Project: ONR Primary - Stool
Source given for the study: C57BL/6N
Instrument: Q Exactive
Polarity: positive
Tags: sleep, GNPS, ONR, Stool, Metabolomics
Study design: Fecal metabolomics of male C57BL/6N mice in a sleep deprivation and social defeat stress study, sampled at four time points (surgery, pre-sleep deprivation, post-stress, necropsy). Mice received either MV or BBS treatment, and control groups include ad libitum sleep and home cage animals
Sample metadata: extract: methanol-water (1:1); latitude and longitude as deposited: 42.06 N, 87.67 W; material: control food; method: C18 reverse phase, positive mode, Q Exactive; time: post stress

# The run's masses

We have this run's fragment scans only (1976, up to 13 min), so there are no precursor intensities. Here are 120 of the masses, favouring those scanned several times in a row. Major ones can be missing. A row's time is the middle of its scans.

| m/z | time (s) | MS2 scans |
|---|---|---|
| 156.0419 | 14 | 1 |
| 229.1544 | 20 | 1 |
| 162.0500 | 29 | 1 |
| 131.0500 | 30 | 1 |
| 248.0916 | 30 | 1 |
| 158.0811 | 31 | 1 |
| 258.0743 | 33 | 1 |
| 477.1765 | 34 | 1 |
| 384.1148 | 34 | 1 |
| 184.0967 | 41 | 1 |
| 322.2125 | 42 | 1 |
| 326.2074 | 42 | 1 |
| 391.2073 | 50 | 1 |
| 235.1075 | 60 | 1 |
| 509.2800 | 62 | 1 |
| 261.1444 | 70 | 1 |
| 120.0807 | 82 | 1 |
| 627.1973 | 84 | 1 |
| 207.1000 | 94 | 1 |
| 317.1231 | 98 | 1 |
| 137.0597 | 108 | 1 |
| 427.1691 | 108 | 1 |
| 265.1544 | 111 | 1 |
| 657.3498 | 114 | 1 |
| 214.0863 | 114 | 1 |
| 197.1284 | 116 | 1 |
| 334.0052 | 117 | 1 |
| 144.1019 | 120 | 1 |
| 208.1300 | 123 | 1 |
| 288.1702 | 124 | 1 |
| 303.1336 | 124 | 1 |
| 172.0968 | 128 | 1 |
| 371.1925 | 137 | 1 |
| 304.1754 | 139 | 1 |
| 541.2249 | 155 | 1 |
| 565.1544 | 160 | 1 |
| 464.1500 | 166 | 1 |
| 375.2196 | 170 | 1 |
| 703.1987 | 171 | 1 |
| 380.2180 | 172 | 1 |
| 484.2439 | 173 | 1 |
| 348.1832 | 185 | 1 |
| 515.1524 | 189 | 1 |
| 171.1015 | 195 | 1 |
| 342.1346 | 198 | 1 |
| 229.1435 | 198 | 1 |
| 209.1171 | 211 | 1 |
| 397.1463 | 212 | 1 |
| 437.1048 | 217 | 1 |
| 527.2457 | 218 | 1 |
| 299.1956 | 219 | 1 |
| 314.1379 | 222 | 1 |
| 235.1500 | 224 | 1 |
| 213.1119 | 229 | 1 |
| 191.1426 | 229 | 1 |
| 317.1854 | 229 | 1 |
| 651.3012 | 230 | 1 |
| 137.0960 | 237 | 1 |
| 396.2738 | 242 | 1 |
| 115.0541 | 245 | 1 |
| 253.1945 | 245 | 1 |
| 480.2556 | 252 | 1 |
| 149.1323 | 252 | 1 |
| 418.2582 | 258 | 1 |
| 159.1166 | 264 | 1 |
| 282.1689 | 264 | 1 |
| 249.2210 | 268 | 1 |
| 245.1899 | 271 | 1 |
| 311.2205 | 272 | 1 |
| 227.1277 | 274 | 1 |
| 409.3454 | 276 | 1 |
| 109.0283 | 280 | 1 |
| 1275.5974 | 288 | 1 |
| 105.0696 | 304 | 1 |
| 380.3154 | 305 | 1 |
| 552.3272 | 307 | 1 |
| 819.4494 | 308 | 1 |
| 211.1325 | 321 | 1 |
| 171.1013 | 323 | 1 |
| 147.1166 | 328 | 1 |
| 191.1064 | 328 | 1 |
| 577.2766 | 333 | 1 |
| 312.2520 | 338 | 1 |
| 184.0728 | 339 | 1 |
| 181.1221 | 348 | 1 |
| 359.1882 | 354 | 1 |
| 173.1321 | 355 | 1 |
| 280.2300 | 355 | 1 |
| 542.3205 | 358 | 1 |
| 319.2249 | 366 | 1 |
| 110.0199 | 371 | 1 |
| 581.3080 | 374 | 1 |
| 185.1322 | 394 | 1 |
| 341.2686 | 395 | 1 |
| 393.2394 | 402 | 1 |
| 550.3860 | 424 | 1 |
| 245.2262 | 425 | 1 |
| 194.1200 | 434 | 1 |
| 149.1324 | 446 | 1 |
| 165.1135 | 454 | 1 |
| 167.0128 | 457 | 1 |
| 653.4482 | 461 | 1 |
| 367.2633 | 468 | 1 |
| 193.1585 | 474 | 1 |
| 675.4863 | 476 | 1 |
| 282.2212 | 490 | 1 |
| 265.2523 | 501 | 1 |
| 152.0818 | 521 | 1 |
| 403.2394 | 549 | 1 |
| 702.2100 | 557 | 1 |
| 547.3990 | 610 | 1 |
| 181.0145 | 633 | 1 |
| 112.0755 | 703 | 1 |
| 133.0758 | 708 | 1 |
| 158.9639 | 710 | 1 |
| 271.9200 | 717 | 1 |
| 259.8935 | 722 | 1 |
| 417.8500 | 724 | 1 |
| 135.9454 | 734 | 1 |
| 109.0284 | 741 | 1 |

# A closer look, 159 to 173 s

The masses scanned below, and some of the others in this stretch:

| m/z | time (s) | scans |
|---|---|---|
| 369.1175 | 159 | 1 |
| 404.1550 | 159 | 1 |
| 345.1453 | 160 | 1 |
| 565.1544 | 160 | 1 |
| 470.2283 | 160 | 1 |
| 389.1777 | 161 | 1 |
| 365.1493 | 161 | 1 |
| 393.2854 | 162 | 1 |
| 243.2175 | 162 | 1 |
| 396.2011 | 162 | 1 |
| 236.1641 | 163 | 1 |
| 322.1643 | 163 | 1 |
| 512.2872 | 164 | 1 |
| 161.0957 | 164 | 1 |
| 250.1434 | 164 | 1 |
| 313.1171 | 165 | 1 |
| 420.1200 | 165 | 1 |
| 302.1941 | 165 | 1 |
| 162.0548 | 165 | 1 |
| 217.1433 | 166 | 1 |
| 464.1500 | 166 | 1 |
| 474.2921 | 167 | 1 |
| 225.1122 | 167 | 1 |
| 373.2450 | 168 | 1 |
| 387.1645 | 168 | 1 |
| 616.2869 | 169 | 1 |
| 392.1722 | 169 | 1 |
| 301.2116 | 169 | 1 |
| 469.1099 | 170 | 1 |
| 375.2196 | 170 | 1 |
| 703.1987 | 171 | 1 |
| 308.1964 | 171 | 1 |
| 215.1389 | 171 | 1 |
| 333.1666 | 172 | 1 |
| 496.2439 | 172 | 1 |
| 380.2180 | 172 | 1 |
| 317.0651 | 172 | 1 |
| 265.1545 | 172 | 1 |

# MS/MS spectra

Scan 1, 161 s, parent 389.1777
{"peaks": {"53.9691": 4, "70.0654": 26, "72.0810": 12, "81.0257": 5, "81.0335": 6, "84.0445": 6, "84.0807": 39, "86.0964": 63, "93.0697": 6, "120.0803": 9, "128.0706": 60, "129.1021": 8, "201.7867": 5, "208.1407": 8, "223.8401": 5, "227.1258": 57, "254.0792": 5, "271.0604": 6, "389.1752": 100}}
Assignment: Neutral losses: C6H10O5 to 227.1258. Small ions: 129.1021 C6H13N2O+, 128.0706 C6H10NO2+, 120.0803 C8H10N+, 93.0697 C7H9+, 86.0964 C5H12N+, 84.0807 C5H10N+, 84.0445 C4H6NO+, 81.0335 C5H5O+, 72.0810 C4H10N+, 70.0654 C4H8N+. Ranked ion formulas (unconfirmed): C14H25N6O7+ 0.11. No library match.

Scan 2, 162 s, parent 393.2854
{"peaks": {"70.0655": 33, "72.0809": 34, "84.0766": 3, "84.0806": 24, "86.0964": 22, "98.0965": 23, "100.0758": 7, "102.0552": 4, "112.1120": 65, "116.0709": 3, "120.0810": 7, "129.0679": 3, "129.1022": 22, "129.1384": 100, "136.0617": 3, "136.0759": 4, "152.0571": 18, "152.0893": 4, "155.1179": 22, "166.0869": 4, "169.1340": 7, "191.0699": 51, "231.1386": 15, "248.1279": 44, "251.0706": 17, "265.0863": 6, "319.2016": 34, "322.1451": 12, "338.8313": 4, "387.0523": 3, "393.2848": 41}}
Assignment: Ion C21H37N4O3+, likely [M+H]+ of C21H36N4O3; structure open.
Peaks: 393.2848 precursor; 319.2016 C18H27N2O3+ (loss of C3H10N2); 248.1279 C14H18NO3+ (loss of C7H19N3); 231.1386 C15H19O2+ (loss of C6H18N4O); 191.0699 C11H11O3+; 169.1340 C9H17N2O+; 166.0869 C9H12NO2+; 155.1179 C8H15N2O+; 152.0571 C7H8N2O2+•; 136.0759 C8H10NO+; 129.1384 C7H17N2+; 129.1022 C6H13N2O+; 120.0810 C8H10N+; 112.1120 C7H14N+; 100.0758 C5H10NO+; 98.0965 C6H12N+; 86.0964 C5H12N+; 84.0806 C5H10N+; 72.0809 C4H10N+; 70.0655 C4H8N+
Candidates for C21H36N4O3 [M+H]+, with the chance of each: COc1ccc(C=CC(=O)NCCCNCCCCNCCCN)cc1OC (in silico), p=15%; something else, p=85%

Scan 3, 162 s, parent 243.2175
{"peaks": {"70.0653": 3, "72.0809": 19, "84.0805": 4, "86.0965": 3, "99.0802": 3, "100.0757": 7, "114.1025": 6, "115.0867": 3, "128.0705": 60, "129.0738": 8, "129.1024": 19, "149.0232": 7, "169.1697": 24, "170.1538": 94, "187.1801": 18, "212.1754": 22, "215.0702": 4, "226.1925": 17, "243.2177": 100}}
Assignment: Ion C12H27N4O+, likely [M+H]+ of C12H26N4O; structure open.
Peaks: 243.2177 precursor; 212.1754 C11H22N3O+ (loss of CH5N); 187.1801 C10H23N2O+ (loss of C2H4N2); 170.1538 C10H20NO+ (loss of C2H7N3); 169.1697 C10H21N2+ (loss of C2H6N2O); 129.1024 C6H13N2O+ (loss of C6H14N2); 114.1025 C5H12N3+ (loss of C7H15NO); 100.0757 C5H10NO+ (loss of C7H17N3); 72.0809 C4H10N+ (loss of C8H17N3O)

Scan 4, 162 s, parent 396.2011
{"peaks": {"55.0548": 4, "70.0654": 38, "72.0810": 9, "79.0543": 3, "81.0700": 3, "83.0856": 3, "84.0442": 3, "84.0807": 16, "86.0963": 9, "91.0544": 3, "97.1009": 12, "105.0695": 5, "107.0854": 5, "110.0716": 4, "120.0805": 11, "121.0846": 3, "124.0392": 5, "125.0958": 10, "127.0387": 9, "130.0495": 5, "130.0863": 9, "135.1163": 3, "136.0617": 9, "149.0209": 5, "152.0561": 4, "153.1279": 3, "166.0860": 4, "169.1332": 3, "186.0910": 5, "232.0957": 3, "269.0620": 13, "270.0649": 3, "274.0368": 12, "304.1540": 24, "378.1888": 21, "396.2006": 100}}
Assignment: Tentative composition C20H30NO7+.
Peaks: 396.2006 precursor; 304.1540 C17H22NO4+ (loss of C3H8O3); 232.0957 C13H14NO3+ (loss of C7H16O4); 186.0910 C12H12NO+; 166.0860 C9H12NO2+; 153.1279 C10H17O+; 152.0561 C4H10NO5+; 135.1163 C10H15+; 130.0863 C6H12NO2+; 130.0495 C5H8NO3+; 127.0387 C6H7O3+; 125.0958 C8H13O+; 124.0392 C6H6NO2+; 120.0805 C8H10N+; 107.0854 C8H11+; 105.0695 C8H9+; 97.1009 C7H13+; 91.0544 C7H7+; 86.0963 C5H12N+; 84.0807 C5H10N+; 84.0442 C4H6NO+; 83.0856 C6H11+; 81.0700 C6H9+; 79.0543 C6H7+; 72.0810 C4H10N+; 70.0654 C4H8N+; 55.0548 C4H7+

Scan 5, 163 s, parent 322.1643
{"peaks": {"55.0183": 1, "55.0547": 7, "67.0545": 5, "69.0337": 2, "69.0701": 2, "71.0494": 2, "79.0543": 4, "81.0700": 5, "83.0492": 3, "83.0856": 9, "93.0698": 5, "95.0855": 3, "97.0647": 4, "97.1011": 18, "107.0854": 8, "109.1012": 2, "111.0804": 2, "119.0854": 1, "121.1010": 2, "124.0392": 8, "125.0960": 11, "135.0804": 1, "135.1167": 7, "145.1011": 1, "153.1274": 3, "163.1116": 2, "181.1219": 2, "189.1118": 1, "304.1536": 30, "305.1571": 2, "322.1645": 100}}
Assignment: Ion formula C17H24NO5+; adduct and structure open.
Peaks: 322.1645 precursor; 304.1536 C17H22NO4+ (loss of H2O); 189.1118 C9H17O4+ (loss of C8H7NO); 181.1219 C11H17O2+ (loss of C6H7NO3); 163.1116 C11H15O+ (loss of C6H9NO4); 153.1274 C10H17O+ (loss of C7H7NO4); 135.1167 C10H15+ (loss of C7H9NO5); 135.0804 C9H11O+ (loss of C8H13NO4); 125.0960 C8H13O+ (loss of C9H11NO4); 124.0392 C6H6NO2+ (loss of C11H18O3); 121.1010 C9H13+; 111.0804 C7H11O+; 109.1012 C8H13+; 107.0854 C8H11+; 97.1011 C7H13+; 97.0647 C6H9O+; 95.0855 C7H11+; 93.0698 C7H9+; 83.0856 C6H11+; 83.0492 C5H7O+; 81.0700 C6H9+; 79.0543 C6H7+; 71.0494 C4H7O+; 69.0701 C5H9+; 69.0337 C4H5O+; 67.0545 C5H7+; 55.0547 C4H7+; 55.0183 C3H3O+

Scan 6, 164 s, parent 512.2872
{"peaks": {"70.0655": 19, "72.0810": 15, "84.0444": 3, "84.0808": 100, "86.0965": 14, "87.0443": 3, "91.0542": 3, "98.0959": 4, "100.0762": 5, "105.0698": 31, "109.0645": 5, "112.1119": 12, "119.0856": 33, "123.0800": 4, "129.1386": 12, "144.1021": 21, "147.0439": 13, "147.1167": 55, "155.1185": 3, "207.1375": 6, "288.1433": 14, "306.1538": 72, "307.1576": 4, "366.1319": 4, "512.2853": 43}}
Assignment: Small ions: 147.1167 C11H15+, 144.1021 C7H14NO2+, 129.1386 C7H17N2+, 119.0856 C9H11+, 112.1119 C7H14N+, 109.0645 C7H9O+, 105.0698 C8H9+, 86.0965 C5H12N+, 84.0808 C5H10N+, 72.0810 C4H10N+, 70.0655 C4H8N+. No confident formula. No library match.

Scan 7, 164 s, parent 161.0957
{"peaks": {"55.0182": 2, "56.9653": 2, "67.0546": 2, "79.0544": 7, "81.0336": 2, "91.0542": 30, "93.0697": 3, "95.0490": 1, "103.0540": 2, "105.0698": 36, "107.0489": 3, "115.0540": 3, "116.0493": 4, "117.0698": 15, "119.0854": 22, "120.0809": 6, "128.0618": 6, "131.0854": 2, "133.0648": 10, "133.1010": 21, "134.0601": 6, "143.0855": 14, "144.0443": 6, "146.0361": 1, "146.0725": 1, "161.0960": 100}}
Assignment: The ion is best explained as C11H13O+.
Peaks: 161.0960 precursor; 143.0855 C11H11+ (loss of H2O); 133.1010 C10H13+ (loss of CO); 133.0648 C9H9O+ (loss of C2H4); 131.0854 C10H11+ (loss of CH2O); 128.0618 C10H8+•; 119.0854 C9H11+ (loss of C2H2O); 117.0698 C9H9+ (loss of C2H4O); 115.0540 C9H7+ (loss of C2H6O); 107.0489 C7H7O+ (loss of C4H6); 105.0698 C8H9+ (loss of C3H4O); 103.0540 C8H7+ (loss of C3H6O); 93.0697 C7H9+ (loss of C4H4O); 91.0542 C7H7+ (loss of C4H6O); 81.0336 C5H5O+ (loss of C6H8); 79.0544 C6H7+ (loss of C5H6O); 67.0546 C5H7+ (loss of C6H6O); 55.0182 C3H3O+ (loss of C8H10)

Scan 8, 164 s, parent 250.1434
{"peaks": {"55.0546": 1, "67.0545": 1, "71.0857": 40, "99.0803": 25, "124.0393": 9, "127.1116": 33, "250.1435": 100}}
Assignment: Ion formula C14H20NO3+; adduct and structure open.
Peaks: 250.1435 precursor; 127.1116 C8H15O+ (loss of C6H5NO2); 124.0393 C6H6NO2+ (loss of C8H14O); 99.0803 C6H11O+ (loss of C8H9NO2); 71.0857 C5H11+ (loss of C9H9NO3)

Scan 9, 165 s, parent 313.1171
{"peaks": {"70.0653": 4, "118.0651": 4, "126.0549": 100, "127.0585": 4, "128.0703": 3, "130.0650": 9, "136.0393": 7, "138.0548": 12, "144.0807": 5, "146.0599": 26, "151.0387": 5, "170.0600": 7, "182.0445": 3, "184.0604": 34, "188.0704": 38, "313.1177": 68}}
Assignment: [M+H]+ of C17H16N2O4; best candidate, uncertain: Calipyridone C, Cc1cc(O)cc(=O)n1C(Cc1c[nH]c2ccccc12)C(=O)O.
Peaks: 313.1177 precursor; 188.0704 C11H10NO2+ (loss of C6H7NO2); 184.0604 C8H10NO4+ (loss of C9H7N); 170.0600 C11H8NO+ (loss of C6H9NO3); 151.0387 C8H7O3+ (loss of C9H10N2O); 146.0599 C9H8NO+ (loss of C8H9NO3); 144.0807 C10H10N+ (loss of C7H7NO4); 138.0548 C7H8NO2+ (loss of C10H9NO2); 136.0393 C7H6NO2+ (loss of C10H11NO2); 130.0650 C9H8N+ (loss of C8H9NO4); 126.0549 C6H8NO2+ (loss of C11H9NO2); 70.0653 C4H8N+
Candidates for C17H16N2O4 [M+H]+, with the chance of each: Calipyridone C, Cc1cc(O)cc(=O)n1C(Cc1c[nH]c2ccccc12)C(=O)O, p=51%; 2-(2,6-dihydroxyanilino)-3-(1H-indol-3-yl)propanoic acid, O=C(O)C(Cc1c[nH]c2ccccc12)Nc1c(O)cccc1O, p=3%; something else, p=46%

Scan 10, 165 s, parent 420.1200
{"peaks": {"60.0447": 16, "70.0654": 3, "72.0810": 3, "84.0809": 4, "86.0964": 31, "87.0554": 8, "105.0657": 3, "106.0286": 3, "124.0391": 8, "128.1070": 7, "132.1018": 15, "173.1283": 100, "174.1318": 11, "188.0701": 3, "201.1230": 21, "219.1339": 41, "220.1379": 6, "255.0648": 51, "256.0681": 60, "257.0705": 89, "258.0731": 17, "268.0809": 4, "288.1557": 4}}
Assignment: Small ions: 173.1283 C8H17N2O2+, 132.1018 C6H14NO2+, 128.1070 C7H14NO+, 124.0391 C6H6NO2+, 87.0554 C3H7N2O+, 86.0964 C5H12N+, 60.0447 C2H6NO+. No confident formula. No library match.

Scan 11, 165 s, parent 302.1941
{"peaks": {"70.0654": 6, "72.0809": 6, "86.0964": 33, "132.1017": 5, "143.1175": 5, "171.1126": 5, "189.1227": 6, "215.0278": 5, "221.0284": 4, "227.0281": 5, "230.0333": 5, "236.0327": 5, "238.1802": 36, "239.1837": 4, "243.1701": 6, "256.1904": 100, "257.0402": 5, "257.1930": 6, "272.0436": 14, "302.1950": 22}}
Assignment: Small ions: 86.0964 C5H12N+, 72.0809 C4H10N+, 70.0654 C4H8N+. No confident formula. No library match.

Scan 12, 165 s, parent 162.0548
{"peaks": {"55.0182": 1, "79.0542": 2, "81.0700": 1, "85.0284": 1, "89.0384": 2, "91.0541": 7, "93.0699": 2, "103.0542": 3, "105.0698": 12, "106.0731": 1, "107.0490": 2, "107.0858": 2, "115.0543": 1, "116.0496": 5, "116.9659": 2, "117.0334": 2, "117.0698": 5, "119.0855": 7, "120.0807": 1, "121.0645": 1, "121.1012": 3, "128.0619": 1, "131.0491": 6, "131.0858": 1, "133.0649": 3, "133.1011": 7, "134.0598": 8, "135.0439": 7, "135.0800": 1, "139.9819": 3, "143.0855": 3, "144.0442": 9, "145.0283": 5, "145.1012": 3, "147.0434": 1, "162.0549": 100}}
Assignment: Tentative composition C9H8NO2+.

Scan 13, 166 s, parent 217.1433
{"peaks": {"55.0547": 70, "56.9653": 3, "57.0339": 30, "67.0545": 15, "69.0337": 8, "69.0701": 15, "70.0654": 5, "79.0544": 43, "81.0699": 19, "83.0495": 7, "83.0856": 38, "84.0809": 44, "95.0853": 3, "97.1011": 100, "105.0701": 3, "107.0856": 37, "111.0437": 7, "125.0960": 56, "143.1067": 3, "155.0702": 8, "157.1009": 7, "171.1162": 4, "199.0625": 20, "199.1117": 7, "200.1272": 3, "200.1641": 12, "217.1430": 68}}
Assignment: Small ions: 125.0960 C8H13O+, 97.1011 C7H13+, 84.0809 C5H10N+, 83.0856 C6H11+, 83.0495 C5H7O+, 81.0699 C6H9+, 69.0701 C5H9+, 69.0337 C4H5O+, 67.0545 C5H7+, 57.0339 C3H5O+, 55.0547 C4H7+. No confident formula. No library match.

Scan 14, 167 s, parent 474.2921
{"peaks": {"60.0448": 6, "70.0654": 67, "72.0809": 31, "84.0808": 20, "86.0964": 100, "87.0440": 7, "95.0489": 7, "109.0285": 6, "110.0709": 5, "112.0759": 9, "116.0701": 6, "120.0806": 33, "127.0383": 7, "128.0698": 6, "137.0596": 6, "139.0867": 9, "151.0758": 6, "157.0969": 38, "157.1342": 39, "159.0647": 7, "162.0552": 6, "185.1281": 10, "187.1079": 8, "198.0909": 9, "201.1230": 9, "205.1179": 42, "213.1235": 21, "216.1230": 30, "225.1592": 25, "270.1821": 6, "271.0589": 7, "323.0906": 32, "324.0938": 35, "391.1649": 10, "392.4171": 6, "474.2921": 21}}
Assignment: Tentative composition C21H40N5O7+.
Peaks: 474.2921 precursor; 225.1592 C12H21N2O2+; 216.1230 C10H18NO4+; 213.1235 C10H17N2O3+; 205.1179 C8H17N2O4+; 201.1230 C9H17N2O3+; 198.0909 C13H12NO+; 187.1079 C8H15N2O3+; 185.1281 C9H17N2O2+; 162.0552 C9H8NO2+; 159.0647 C7H11O4+; 157.1342 C8H17N2O+; 157.0969 C7H13N2O2+; 151.0758 C9H11O2+; 139.0867 C7H11N2O+; 137.0596 C8H9O2+; 128.0698 C6H10NO2+; 127.0383 C6H7O3+; 120.0806 C8H10N+; 116.0701 C5H10NO2+; 112.0759 C6H10NO+; 110.0709 C5H8N3+; 109.0285 C6H5O2+; 95.0489 C6H7O+; 87.0440 C4H7O2+; 86.0964 C5H12N+; 84.0808 C5H10N+; 72.0809 C4H10N+; 70.0654 C4H8N+; 60.0448 C2H6NO+

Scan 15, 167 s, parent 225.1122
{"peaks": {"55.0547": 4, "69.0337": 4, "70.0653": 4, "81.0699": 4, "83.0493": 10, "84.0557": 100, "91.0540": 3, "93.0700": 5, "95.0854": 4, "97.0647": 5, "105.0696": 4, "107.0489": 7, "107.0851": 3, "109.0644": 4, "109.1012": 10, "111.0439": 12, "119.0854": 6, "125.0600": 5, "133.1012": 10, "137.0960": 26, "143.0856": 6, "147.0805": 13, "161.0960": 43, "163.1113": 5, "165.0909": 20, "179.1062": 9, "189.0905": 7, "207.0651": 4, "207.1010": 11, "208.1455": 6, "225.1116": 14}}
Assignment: Ion C12H17O4+, likely [M+H]+ of C12H16O4; structure open.
Peaks: 225.1116 precursor; 207.1010 C12H15O3+ (loss of H2O); 189.0905 C12H13O2+ (loss of 2 H2O); 179.1062 C11H15O2+ (loss of CH2O2); 165.0909 C10H13O2+ (loss of C2H4O2); 163.1113 C11H15O+ (loss of CH2O3); 161.0960 C11H13O+ (loss of CH2O2 + H2O); 147.0805 C10H11O+ (loss of C2H6O3); 143.0856 C11H11+; 137.0960 C9H13O+ (loss of C3H4O3); 133.1012 C10H13+ (loss of C2H4O4); 125.0600 C7H9O2+ (loss of C5H8O2); 119.0854 C9H11+ (loss of C3H6O4); 111.0439 C6H7O2+ (loss of C6H10O2); 109.1012 C8H13+ (loss of C4H4O4); 107.0489 C7H7O+ (loss of C5H10O3); 105.0696 C8H9+ (loss of C4H8O4); 97.0647 C6H9O+ (loss of C6H8O3); 95.0854 C7H11+ (loss of C5H6O4); 93.0700 C7H9+ (loss of C5H8O4); 83.0493 C5H7O+ (loss of C7H10O3); 81.0699 C6H9+ (loss of C6H8O4)

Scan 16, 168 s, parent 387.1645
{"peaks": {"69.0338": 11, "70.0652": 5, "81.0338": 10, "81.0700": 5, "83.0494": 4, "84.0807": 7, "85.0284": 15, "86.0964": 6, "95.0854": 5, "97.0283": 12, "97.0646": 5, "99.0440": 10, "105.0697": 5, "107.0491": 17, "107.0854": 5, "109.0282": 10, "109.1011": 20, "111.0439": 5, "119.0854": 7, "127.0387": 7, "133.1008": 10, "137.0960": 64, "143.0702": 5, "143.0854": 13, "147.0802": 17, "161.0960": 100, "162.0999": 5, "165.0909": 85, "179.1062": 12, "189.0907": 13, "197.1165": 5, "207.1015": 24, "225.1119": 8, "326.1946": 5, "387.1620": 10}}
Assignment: Ion formula C18H27O9+; adduct and structure open.
Peaks: 387.1620 precursor; 225.1119 C12H17O4+ (loss of C6H10O5); 207.1015 C12H15O3+ (loss of C6H12O6); 197.1165 C11H17O3+ (loss of C7H10O6); 189.0907 C12H13O2+ (loss of C6H14O7); 179.1062 C11H15O2+; 165.0909 C10H13O2+; 161.0960 C11H13O+; 147.0802 C10H11O+; 143.0854 C11H11+; 143.0702 C7H11O3+; 137.0960 C9H13O+; 133.1008 C10H13+; 127.0387 C6H7O3+; 119.0854 C9H11+; 111.0439 C6H7O2+; 109.1011 C8H13+; 109.0282 C6H5O2+; 107.0854 C8H11+; 107.0491 C7H7O+; 105.0697 C8H9+; 99.0440 C5H7O2+; 97.0646 C6H9O+; 97.0283 C5H5O2+; 95.0854 C7H11+; 85.0284 C4H5O2+; 81.0700 C6H9+; 81.0338 C5H5O+; 69.0338 C4H5O+

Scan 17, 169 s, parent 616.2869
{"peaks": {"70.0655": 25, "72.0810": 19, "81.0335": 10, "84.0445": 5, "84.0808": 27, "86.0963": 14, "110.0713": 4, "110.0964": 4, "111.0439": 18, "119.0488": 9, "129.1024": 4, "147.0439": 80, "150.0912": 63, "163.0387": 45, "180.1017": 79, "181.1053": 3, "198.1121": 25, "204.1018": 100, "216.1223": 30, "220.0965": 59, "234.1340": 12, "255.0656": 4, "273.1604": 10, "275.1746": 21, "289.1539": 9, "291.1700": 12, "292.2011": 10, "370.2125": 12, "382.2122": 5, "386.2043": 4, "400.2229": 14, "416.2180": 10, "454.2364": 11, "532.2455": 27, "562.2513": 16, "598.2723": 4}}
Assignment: Ion C31H42N3O10+, likely [M+H]+ of C31H41N3O10; structure open.
Peaks: 562.2513 C28H38N2O10+•; 532.2455 C30H34N3O6+; 454.2364 C30H32NO3+; 416.2180 C22H30N3O5+; 400.2229 C22H30N3O4+; 382.2122 C22H28N3O3+; 370.2125 C21H28N3O3+; 292.2011 C16H26N3O2+; 291.1700 C16H23N2O3+; 289.1539 C16H21N2O3+; 275.1746 C16H23N2O2+; 273.1604 C16H21N2O2+; 234.1340 C10H20NO5+; 220.0965 C12H14NO3+; 216.1223 C10H18NO4+; 204.1018 C12H14NO2+; 198.1121 C10H16NO3+; 180.1017 C10H14NO2+; 163.0387 C9H7O3+; 150.0912 C9H12NO+; 147.0439 C9H7O2+; 129.1024 C6H13N2O+; 119.0488 C8H7O+; 111.0439 C6H7O2+; 110.0964 C7H12N+; 110.0713 C5H8N3+; 86.0963 C5H12N+; 84.0808 C5H10N+; 84.0445 C4H6NO+; 81.0335 C5H5O+; 72.0810 C4H10N+; 70.0655 C4H8N+
Candidates for C31H41N3O10 [M+H]+, with the chance of each: O=C(C=Cc1ccc(O)cc1)NCCCN(CCCCNCC(=O)C(O)C(O)C(O)CO)C(=O)C=Cc1ccc(O)c(O)c1 (in silico), p=12%; something else, p=88%

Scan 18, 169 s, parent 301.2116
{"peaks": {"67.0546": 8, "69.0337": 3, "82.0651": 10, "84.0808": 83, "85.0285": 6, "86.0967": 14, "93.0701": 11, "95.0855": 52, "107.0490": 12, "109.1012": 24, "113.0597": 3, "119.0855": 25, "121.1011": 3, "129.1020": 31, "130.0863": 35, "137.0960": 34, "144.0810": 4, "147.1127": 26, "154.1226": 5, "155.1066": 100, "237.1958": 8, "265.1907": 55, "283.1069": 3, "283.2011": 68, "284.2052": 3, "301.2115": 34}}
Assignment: Ion C15H29N2O4+, likely [M+H]+ of C15H28N2O4; structure open. Likely class: Carboxylic acids and derivatives.
Peaks: 301.2115 precursor; 283.2011 C15H27N2O3+ (loss of H2O); 265.1907 C15H25N2O2+ (loss of 2 H2O); 237.1958 C14H25N2O+ (loss of CH2O2 + H2O); 155.1066 C9H15O2+ (loss of C6H14N2O2); 154.1226 C9H16NO+ (loss of C6H13NO3); 147.1127 C6H15N2O2+ (loss of C9H14O2); 137.0960 C9H13O+ (loss of C6H16N2O3); 130.0863 C6H12NO2+ (loss of C9H17NO2); 129.1020 C6H13N2O+ (loss of C9H16O3); 119.0855 C9H11+; 109.1012 C8H13+ (loss of C7H16N2O4); 107.0490 C7H7O+; 95.0855 C7H11+; 93.0701 C7H9+; 86.0967 C5H12N+; 85.0285 C4H5O2+; 84.0808 C5H10N+; 82.0651 C5H8N+; 67.0546 C5H7+
Candidates for C15H28N2O4 [M+H]+, with the chance of each: 6-amino-2-(4-oxononanoylamino)hexanoic acid, CCCCCC(=O)CCC(=O)NC(CCCCN)C(=O)O, p=12%; 6-amino-2-(8-oxononanoylamino)hexanoic acid, CC(=O)CCCCCCC(=O)NC(CCCCN)C(=O)O, p=10%; something else, p=78%

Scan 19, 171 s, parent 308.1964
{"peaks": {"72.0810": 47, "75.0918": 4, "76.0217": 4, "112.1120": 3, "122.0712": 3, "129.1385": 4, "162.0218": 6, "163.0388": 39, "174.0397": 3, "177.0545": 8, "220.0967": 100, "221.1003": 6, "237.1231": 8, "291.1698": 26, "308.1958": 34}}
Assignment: Ion formula C16H26N3O3+; adduct and structure open.
Peaks: 308.1958 precursor; 291.1698 C16H23N2O3+ (loss of NH3); 237.1231 C12H17N2O3+ (loss of C4H9N); 220.0967 C12H14NO3+ (loss of C4H12N2); 177.0545 C10H9O3+ (loss of C6H17N3); 163.0388 C9H7O3+ (loss of C7H19N3); 72.0810 C4H10N+

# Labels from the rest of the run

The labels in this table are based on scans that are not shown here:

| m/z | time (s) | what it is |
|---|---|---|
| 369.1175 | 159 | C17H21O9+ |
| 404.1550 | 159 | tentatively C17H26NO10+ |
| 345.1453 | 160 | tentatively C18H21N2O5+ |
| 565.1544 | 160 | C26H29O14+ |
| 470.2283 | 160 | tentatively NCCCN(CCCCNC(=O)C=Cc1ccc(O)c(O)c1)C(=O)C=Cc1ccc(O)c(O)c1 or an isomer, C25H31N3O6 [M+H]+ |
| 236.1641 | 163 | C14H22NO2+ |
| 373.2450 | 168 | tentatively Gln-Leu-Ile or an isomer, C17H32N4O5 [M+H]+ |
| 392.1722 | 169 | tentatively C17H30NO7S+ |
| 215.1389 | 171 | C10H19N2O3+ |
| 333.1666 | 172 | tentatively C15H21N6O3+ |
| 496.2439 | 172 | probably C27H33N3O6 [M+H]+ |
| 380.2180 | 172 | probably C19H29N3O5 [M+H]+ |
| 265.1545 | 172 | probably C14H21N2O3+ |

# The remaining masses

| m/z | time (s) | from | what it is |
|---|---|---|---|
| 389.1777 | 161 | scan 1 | unlabelled |
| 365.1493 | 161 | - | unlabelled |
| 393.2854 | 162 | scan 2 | probably C21H36N4O3 [M+H]+ |
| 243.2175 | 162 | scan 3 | probably C12H26N4O [M+H]+ |
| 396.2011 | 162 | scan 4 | tentatively C20H30NO7+ |
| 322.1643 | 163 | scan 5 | C17H24NO5+ |
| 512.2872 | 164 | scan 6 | unlabelled |
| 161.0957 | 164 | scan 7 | C11H13O+ |
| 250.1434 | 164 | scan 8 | C14H20NO3+ |
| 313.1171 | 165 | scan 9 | tentatively Calipyridone C, C17H16N2O4 [M+H]+ |
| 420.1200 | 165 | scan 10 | unlabelled |
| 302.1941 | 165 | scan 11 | unlabelled |
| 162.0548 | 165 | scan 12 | tentatively C9H8NO2+ |
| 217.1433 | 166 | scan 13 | unlabelled |
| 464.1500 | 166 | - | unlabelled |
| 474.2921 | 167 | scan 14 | tentatively C21H40N5O7+ |
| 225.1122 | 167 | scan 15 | probably C12H16O4 [M+H]+ |
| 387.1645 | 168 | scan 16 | C18H27O9+ |
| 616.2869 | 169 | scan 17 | probably C31H41N3O10 [M+H]+ |
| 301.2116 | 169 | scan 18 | probably C15H28N2O4 [M+H]+ |
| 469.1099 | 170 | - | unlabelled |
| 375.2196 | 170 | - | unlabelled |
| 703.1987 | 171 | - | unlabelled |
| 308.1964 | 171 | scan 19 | C16H26N3O3+ |
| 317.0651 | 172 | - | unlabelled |